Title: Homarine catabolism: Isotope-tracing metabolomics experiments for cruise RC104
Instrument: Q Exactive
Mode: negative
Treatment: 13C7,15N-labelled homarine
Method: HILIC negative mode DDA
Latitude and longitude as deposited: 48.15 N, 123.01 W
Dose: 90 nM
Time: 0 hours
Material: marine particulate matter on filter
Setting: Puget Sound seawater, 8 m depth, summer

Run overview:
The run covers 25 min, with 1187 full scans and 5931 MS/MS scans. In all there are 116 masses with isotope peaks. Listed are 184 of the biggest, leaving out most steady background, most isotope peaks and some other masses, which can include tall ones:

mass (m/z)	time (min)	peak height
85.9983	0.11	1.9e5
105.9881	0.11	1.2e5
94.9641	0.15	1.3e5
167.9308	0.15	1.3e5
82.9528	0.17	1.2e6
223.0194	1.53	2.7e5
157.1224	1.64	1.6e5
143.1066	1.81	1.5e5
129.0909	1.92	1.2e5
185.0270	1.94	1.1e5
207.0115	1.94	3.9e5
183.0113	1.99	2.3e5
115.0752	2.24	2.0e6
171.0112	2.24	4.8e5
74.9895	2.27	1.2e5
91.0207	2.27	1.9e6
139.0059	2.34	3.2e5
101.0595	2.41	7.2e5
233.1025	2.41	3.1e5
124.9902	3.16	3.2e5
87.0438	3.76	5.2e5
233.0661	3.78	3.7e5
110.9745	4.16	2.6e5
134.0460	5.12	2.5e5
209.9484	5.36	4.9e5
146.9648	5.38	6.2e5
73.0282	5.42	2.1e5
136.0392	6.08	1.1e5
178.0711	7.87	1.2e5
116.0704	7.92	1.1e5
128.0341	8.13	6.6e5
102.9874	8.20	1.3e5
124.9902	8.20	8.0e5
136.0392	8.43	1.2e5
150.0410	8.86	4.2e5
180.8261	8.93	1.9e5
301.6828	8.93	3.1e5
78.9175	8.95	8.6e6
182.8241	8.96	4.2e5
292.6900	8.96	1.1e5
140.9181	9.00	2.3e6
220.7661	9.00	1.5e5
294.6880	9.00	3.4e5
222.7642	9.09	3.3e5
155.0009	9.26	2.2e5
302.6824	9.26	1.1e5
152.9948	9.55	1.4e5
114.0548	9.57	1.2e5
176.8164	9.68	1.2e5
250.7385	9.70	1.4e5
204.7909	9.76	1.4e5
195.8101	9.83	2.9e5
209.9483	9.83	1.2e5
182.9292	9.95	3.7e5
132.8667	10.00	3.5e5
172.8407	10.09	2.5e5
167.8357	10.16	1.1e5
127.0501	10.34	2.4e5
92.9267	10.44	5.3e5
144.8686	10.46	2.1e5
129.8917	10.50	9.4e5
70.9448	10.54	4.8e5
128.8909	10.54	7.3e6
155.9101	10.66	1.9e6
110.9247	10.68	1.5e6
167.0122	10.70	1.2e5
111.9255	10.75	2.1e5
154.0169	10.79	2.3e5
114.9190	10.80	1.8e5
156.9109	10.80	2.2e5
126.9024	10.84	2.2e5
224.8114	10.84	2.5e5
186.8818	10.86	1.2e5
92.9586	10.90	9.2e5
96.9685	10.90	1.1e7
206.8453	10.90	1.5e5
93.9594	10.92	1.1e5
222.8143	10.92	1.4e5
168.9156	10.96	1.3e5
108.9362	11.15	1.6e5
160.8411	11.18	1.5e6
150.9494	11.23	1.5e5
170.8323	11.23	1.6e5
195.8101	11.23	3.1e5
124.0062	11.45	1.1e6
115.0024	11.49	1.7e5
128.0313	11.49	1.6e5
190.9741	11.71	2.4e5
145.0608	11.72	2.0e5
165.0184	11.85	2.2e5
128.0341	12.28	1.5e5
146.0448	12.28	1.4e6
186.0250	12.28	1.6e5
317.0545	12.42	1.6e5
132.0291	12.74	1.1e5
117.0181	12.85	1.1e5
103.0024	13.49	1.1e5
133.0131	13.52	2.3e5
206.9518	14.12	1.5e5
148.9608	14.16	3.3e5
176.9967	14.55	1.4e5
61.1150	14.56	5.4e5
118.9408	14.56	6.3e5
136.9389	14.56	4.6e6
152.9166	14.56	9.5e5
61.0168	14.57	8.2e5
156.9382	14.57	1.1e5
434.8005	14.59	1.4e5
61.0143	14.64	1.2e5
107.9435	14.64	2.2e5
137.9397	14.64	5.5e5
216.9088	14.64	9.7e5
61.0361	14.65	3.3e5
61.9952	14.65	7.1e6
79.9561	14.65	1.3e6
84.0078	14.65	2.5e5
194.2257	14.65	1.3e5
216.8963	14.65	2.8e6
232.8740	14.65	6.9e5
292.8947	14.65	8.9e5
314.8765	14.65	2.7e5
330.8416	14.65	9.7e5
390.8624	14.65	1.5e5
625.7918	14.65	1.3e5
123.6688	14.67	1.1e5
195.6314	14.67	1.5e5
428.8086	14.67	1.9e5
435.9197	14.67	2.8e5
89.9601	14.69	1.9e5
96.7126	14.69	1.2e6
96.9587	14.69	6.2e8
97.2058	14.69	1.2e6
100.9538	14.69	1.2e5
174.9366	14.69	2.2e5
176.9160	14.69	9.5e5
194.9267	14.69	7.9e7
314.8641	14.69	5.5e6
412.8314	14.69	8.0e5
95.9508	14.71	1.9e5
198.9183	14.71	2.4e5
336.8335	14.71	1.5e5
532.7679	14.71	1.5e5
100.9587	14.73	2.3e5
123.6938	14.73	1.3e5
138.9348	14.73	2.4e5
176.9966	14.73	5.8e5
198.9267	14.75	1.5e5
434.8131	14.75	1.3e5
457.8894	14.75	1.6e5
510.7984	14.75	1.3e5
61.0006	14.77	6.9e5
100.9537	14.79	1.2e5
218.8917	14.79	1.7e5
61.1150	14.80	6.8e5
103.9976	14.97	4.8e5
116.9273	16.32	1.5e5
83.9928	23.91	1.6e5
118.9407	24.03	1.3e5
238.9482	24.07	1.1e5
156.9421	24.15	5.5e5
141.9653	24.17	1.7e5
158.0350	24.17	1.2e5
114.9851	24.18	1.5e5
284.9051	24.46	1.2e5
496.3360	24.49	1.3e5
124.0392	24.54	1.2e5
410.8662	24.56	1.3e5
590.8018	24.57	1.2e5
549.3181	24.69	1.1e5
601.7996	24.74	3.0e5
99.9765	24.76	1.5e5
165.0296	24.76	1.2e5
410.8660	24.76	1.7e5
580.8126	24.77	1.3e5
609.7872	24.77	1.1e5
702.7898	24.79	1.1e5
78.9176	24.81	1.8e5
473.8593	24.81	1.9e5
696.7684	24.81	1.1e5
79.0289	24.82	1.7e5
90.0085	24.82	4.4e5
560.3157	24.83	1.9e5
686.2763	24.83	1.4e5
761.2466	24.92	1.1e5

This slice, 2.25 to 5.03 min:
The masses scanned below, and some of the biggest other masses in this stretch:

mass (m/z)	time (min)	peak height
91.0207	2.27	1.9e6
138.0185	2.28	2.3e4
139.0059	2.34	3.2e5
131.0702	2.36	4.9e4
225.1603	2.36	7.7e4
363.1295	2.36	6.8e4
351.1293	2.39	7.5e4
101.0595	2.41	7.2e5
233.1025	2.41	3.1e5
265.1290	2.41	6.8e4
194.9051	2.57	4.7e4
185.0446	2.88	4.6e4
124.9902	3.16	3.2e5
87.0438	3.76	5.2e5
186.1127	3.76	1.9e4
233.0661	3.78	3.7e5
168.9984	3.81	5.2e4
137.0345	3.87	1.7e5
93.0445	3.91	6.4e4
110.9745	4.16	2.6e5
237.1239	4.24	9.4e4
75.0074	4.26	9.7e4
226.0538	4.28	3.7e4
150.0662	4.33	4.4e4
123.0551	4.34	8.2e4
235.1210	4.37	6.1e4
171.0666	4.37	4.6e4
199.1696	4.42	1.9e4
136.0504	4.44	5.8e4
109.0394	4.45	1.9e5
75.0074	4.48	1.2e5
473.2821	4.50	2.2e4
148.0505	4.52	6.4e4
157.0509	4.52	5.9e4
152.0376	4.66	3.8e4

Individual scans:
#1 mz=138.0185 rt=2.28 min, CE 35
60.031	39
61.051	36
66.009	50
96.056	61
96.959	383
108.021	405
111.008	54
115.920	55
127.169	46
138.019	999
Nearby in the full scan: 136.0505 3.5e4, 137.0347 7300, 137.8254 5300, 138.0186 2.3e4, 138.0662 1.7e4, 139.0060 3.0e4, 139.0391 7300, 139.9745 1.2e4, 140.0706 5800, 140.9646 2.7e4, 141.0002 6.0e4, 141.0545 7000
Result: Mass differences fit HCN to 111.008. Small ions: 108.021 C4H2N3O-.

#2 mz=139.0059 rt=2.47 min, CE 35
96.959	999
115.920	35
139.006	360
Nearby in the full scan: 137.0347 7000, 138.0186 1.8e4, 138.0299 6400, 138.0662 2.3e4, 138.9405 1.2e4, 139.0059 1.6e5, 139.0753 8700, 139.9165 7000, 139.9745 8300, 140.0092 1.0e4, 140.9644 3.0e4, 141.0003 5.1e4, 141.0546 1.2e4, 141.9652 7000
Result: Level 4: C4H8FS2-.
Peak formulas, by exact mass: 96.959 CH2FS2-; 139.006 C4H8FS2- (precursor)

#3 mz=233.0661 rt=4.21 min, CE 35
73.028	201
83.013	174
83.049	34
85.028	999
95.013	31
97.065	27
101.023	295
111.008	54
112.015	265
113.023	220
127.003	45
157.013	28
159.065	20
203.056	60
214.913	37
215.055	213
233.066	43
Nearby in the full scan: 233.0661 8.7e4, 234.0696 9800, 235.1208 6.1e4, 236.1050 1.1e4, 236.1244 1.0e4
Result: Best ion formula, uncertain: C9H13O7-.

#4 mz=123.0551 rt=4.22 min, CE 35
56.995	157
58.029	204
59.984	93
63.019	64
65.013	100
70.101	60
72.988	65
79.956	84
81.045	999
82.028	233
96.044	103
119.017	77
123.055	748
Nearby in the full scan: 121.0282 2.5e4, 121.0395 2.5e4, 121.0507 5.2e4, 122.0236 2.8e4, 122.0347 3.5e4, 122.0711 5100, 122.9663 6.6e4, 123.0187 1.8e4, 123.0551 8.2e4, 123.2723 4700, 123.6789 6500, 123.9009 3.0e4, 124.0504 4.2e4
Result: Mass differences fit C2H2O to 81.045. The spectrum may be mixed.

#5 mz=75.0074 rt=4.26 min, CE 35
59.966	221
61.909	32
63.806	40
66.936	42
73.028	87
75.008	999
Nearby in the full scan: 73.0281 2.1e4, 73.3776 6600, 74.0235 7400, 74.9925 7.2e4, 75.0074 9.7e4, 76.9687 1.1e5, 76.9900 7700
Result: Reads as inorganic or metal-containing ion.

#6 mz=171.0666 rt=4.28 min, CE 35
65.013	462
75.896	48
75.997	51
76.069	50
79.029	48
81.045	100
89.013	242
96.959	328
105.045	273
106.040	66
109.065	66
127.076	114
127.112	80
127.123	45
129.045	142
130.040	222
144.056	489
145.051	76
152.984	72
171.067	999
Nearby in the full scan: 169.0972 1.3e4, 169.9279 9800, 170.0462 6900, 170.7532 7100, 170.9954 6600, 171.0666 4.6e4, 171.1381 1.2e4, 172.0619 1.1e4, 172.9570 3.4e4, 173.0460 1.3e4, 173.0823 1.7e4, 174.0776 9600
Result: Mass differences fit HCN to 144.056. Small ions: 145.051 C6H9O4-.

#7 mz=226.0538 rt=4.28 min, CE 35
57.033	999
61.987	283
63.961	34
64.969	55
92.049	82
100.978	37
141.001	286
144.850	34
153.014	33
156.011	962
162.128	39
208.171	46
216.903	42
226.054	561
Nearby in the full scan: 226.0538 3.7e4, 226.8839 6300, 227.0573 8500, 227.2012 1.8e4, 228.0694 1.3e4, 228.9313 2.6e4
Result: Best ion formula, uncertain: C10H12NO3S-. This spectrum alone may not be enough to confirm it.

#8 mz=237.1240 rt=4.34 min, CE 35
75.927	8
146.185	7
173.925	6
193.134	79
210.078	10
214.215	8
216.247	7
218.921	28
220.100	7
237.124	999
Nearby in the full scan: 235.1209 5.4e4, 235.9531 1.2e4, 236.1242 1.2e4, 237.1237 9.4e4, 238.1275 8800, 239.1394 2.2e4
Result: Ion formula C12H17N2O3-; adduct and structure open. A better scan would help confirm this.

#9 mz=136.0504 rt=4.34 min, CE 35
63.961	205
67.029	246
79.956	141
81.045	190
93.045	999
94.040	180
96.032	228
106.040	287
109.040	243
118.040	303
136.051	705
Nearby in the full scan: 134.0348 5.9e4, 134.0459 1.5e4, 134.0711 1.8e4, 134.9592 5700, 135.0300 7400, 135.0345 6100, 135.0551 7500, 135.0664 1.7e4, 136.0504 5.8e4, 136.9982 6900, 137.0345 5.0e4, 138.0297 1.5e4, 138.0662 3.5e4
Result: Mass differences fit H2O to 118.040, HCN to 109.040, CH2O to 106.040, HNCO to 93.045.

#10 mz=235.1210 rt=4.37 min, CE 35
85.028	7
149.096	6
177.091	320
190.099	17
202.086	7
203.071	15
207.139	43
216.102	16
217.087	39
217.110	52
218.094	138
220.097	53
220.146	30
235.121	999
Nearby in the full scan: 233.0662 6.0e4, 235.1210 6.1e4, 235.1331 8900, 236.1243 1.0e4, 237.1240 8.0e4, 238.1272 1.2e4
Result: Mass differences fit NH3 to 218.094, H2O to 217.110.

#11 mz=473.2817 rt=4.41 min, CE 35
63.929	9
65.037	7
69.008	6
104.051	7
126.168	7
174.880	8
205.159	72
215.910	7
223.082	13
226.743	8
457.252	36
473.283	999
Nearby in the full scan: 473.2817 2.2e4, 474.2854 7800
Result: Best ion formula, uncertain: C28H42O4P-. A better scan would help confirm this.
Chance of each structure for C28H43O4P [M-H]-: CC(C)(C)CC(C)(C)c1ccc(OP(=O)(O)Oc2ccc(C(C)(C)CC(C)(C)C)cc2)cc1: 0.30; bis(2,3-dibutylphenyl) hydrogen phosphate, CCCCc1cccc(OP(=O)(O)Oc2cccc(CCCC)c2CCCC)c1CCCC: 0.07; bis(2,4-ditert-butylphenyl) hydrogen phosphate, CC(C)(C)c1ccc(OP(=O)(O)Oc2ccc(C(C)(C)C)cc2C(C)(C)C)c(C(C)(C)C)c1: 0.07; bis(4-octylphenyl) hydrogen phosphate, CCCCCCCCc1ccc(OP(=O)(O)Oc2ccc(CCCCCCCC)cc2)cc1: 0.06; bis(2,6-dibutylphenyl) hydrogen phosphate, CCCCc1cccc(CCCC)c1OP(=O)(O)Oc1c(CCCC)cccc1CCCC: 0.04; other: 0.46
Peak formulas, by exact mass: 205.159 C14H21O-; 457.252 C27H38O4P-; 473.283 C28H42O4P- (precursor)

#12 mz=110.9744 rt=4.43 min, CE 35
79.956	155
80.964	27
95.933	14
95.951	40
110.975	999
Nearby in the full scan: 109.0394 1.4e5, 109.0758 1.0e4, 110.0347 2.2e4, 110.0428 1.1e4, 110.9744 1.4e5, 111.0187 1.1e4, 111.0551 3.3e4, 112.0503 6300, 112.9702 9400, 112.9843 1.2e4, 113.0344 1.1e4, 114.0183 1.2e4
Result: Reads as inorganic or metal-containing ion.

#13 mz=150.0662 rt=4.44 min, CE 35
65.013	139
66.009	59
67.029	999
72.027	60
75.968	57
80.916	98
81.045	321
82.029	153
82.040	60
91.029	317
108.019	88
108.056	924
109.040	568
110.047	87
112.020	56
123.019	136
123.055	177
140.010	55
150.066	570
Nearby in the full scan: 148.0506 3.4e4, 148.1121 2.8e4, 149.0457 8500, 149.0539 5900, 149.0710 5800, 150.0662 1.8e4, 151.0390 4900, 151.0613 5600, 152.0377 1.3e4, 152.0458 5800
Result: Mass differences fit HCN to 123.055, C2H2O to 108.056.

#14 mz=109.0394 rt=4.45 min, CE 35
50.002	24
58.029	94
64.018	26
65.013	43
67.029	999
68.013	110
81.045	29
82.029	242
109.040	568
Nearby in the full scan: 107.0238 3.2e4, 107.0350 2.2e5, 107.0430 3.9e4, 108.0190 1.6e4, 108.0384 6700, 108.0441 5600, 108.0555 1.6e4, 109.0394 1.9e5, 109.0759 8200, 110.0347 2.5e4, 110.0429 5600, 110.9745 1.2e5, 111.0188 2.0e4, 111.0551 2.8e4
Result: Mass differences fit HCN to 82.029, C2H2O to 67.029.

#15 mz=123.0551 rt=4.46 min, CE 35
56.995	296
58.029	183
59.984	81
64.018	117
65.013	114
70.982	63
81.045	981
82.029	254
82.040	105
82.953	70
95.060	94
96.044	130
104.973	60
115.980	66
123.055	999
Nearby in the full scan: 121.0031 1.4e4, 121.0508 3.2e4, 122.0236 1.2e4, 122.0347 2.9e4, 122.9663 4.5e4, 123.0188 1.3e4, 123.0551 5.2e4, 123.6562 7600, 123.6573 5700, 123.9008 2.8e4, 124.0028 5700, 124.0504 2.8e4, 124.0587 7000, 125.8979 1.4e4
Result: Mass differences fit C2H2O to 81.045. The spectrum may be mixed.

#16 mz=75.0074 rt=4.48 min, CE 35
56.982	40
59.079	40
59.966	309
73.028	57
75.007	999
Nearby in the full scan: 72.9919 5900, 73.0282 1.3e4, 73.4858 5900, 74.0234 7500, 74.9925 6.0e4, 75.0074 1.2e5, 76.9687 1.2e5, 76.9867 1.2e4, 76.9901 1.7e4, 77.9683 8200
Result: Reads as inorganic or metal-containing ion.

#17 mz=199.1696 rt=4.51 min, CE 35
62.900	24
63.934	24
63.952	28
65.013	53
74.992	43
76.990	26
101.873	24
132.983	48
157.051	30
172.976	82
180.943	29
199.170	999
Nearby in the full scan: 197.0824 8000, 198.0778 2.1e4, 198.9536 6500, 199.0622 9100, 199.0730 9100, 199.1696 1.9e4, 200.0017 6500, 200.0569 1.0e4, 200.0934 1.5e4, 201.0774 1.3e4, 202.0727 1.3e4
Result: Best ion formula, uncertain: C12H23O2-. A better scan would help confirm this. The spectrum may be mixed.

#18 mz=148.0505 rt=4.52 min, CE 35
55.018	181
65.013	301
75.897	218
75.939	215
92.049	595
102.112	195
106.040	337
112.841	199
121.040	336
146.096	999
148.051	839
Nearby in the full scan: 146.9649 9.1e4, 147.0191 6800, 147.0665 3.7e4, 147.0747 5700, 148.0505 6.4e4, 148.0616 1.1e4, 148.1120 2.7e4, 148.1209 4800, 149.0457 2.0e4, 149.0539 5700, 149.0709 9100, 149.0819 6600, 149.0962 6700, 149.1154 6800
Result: Mass differences fit HCN to 121.040, C2H2O to 106.040.

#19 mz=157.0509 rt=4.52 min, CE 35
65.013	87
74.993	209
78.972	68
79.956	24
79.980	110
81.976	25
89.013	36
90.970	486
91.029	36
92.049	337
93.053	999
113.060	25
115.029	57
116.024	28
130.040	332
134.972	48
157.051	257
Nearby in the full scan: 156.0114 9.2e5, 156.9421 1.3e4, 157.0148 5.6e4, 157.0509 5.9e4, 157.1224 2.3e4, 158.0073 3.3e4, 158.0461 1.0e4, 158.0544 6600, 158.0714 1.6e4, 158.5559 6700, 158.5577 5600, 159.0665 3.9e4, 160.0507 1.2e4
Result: Best ion formula, uncertain: C7H9O4-. This spectrum alone may not be enough to confirm it. The spectrum may be mixed.

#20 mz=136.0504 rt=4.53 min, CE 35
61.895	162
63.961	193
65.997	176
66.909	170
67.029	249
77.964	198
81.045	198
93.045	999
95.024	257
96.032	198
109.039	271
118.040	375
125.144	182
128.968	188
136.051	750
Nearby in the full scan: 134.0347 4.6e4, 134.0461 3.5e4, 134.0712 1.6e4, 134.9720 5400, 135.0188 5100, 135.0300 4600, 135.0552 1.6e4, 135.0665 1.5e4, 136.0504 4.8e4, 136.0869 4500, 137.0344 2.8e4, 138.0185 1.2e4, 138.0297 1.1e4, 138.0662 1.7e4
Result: Mass differences fit H2O to 118.040, HCN to 109.039, HNCO to 93.045.

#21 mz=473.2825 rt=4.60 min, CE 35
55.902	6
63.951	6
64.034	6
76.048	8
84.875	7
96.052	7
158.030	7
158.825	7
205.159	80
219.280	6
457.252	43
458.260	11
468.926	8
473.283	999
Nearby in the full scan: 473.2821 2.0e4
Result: Best ion formula, uncertain: C28H42O4P-. A better scan would help confirm this.
Chance of each structure for C28H43O4P [M-H]-: bis(3,5-ditert-butyl-4-hydroxyphenyl)phosphinic acid, CC(C)(C)c1cc(P(=O)(O)c2cc(C(C)(C)C)c(O)c(C(C)(C)C)c2)cc(C(C)(C)C)c1O: 0.23; bis(2,4-ditert-butylphenyl) hydrogen phosphate, CC(C)(C)c1ccc(OP(=O)(O)Oc2ccc(C(C)(C)C)cc2C(C)(C)C)c(C(C)(C)C)c1: 0.10; CC(C)(C)CC(C)(C)c1ccc(OP(=O)(O)Oc2ccc(C(C)(C)CC(C)(C)C)cc2)cc1: 0.04; other: 0.63
Peak formulas, by exact mass: 205.159 C14H21O-; 457.252 C27H38O4P-; 458.260 C27H39O4P-•; 473.283 C28H42O4P- (precursor)

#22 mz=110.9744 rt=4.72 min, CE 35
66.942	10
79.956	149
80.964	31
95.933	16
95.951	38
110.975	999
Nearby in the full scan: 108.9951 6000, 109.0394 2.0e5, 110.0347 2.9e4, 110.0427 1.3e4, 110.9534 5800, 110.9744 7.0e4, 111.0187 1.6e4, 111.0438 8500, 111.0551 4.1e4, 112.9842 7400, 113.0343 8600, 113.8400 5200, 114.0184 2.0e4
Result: Reads as inorganic or metal-containing ion. The spectrum may be mixed.

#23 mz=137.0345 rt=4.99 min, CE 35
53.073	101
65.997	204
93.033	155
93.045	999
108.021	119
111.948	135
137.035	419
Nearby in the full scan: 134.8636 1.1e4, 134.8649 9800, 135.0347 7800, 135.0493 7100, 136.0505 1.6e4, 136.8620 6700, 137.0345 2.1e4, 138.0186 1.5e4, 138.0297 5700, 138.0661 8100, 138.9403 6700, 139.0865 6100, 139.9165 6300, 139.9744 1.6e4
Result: Mass differences fit CO2 to 93.045. Small ions: 108.021 C4H2N3O-.

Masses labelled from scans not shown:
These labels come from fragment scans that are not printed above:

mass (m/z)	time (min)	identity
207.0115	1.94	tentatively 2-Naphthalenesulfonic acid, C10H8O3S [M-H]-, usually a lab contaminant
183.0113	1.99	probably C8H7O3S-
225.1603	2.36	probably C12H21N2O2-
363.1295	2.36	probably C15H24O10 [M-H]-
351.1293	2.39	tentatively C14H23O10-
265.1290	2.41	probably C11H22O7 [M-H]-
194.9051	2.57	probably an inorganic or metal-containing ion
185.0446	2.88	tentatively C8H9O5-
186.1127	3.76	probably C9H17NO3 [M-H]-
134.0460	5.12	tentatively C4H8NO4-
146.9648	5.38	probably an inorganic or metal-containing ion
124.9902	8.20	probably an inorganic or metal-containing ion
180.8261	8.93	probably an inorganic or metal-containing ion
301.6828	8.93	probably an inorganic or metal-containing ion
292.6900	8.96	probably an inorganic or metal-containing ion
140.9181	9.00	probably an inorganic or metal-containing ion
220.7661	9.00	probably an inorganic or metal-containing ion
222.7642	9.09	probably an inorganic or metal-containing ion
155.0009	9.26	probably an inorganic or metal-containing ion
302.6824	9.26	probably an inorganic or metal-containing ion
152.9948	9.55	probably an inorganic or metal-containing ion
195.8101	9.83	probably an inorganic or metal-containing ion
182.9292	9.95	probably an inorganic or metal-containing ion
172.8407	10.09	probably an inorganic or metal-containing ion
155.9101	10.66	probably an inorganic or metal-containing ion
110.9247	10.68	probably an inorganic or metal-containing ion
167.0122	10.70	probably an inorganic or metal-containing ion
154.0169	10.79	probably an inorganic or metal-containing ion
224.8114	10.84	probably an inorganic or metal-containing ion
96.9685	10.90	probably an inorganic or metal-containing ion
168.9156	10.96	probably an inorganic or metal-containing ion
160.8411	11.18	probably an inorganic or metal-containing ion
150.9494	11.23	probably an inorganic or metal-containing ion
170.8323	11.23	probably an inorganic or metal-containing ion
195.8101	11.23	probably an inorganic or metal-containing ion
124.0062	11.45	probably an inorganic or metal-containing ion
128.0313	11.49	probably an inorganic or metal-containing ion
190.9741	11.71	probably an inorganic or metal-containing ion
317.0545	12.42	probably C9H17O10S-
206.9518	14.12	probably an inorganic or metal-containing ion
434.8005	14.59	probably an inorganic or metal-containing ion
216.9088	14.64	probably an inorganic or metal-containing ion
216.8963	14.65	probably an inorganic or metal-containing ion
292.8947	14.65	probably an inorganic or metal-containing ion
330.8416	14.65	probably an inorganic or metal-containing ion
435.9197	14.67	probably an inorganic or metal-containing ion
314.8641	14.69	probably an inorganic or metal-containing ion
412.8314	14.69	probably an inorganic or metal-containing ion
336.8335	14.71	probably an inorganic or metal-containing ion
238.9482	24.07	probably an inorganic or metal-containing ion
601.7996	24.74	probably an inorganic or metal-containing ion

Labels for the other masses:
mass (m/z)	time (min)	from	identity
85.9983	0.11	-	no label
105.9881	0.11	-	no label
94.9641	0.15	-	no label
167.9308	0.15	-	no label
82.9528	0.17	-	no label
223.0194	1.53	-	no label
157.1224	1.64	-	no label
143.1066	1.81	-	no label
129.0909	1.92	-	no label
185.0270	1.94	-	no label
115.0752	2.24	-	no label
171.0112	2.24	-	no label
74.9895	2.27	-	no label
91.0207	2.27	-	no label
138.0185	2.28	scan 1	no label
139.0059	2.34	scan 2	C4H8FS2-
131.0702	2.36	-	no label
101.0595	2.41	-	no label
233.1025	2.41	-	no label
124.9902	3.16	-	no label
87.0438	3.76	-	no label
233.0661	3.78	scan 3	tentatively C9H13O7-
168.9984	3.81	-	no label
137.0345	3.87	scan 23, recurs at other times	no label (perhaps background, or a peak's tail)
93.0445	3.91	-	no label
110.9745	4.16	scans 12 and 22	probably an inorganic or metal-containing ion
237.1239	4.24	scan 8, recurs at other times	probably C12H17N2O3- (perhaps background, or a peak's tail)
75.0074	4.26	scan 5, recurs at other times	probably an inorganic or metal-containing ion (perhaps background, or a peak's tail)
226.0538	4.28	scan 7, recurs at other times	tentatively C10H12NO3S- (perhaps background, or a peak's tail)
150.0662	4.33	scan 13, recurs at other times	no label (perhaps background, or a peak's tail)
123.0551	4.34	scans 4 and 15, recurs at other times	no label (perhaps background, or a peak's tail)
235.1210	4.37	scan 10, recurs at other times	no label (perhaps background, or a peak's tail)
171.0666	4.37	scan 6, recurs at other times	no label (perhaps background, or a peak's tail)
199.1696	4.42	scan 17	tentatively C12H23O2- (the spectrum may be mixed)
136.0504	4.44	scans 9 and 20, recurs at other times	no label (perhaps background, or a peak's tail)
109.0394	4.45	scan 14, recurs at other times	no label (perhaps background, or a peak's tail)
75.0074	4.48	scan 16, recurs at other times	probably an inorganic or metal-containing ion (perhaps background, or a peak's tail)
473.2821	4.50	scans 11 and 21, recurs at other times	tentatively C28H42O4P- (perhaps background, or a peak's tail)
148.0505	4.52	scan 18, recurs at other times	no label (perhaps background, or a peak's tail)
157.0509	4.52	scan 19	tentatively C7H9O4- (the spectrum may be mixed)
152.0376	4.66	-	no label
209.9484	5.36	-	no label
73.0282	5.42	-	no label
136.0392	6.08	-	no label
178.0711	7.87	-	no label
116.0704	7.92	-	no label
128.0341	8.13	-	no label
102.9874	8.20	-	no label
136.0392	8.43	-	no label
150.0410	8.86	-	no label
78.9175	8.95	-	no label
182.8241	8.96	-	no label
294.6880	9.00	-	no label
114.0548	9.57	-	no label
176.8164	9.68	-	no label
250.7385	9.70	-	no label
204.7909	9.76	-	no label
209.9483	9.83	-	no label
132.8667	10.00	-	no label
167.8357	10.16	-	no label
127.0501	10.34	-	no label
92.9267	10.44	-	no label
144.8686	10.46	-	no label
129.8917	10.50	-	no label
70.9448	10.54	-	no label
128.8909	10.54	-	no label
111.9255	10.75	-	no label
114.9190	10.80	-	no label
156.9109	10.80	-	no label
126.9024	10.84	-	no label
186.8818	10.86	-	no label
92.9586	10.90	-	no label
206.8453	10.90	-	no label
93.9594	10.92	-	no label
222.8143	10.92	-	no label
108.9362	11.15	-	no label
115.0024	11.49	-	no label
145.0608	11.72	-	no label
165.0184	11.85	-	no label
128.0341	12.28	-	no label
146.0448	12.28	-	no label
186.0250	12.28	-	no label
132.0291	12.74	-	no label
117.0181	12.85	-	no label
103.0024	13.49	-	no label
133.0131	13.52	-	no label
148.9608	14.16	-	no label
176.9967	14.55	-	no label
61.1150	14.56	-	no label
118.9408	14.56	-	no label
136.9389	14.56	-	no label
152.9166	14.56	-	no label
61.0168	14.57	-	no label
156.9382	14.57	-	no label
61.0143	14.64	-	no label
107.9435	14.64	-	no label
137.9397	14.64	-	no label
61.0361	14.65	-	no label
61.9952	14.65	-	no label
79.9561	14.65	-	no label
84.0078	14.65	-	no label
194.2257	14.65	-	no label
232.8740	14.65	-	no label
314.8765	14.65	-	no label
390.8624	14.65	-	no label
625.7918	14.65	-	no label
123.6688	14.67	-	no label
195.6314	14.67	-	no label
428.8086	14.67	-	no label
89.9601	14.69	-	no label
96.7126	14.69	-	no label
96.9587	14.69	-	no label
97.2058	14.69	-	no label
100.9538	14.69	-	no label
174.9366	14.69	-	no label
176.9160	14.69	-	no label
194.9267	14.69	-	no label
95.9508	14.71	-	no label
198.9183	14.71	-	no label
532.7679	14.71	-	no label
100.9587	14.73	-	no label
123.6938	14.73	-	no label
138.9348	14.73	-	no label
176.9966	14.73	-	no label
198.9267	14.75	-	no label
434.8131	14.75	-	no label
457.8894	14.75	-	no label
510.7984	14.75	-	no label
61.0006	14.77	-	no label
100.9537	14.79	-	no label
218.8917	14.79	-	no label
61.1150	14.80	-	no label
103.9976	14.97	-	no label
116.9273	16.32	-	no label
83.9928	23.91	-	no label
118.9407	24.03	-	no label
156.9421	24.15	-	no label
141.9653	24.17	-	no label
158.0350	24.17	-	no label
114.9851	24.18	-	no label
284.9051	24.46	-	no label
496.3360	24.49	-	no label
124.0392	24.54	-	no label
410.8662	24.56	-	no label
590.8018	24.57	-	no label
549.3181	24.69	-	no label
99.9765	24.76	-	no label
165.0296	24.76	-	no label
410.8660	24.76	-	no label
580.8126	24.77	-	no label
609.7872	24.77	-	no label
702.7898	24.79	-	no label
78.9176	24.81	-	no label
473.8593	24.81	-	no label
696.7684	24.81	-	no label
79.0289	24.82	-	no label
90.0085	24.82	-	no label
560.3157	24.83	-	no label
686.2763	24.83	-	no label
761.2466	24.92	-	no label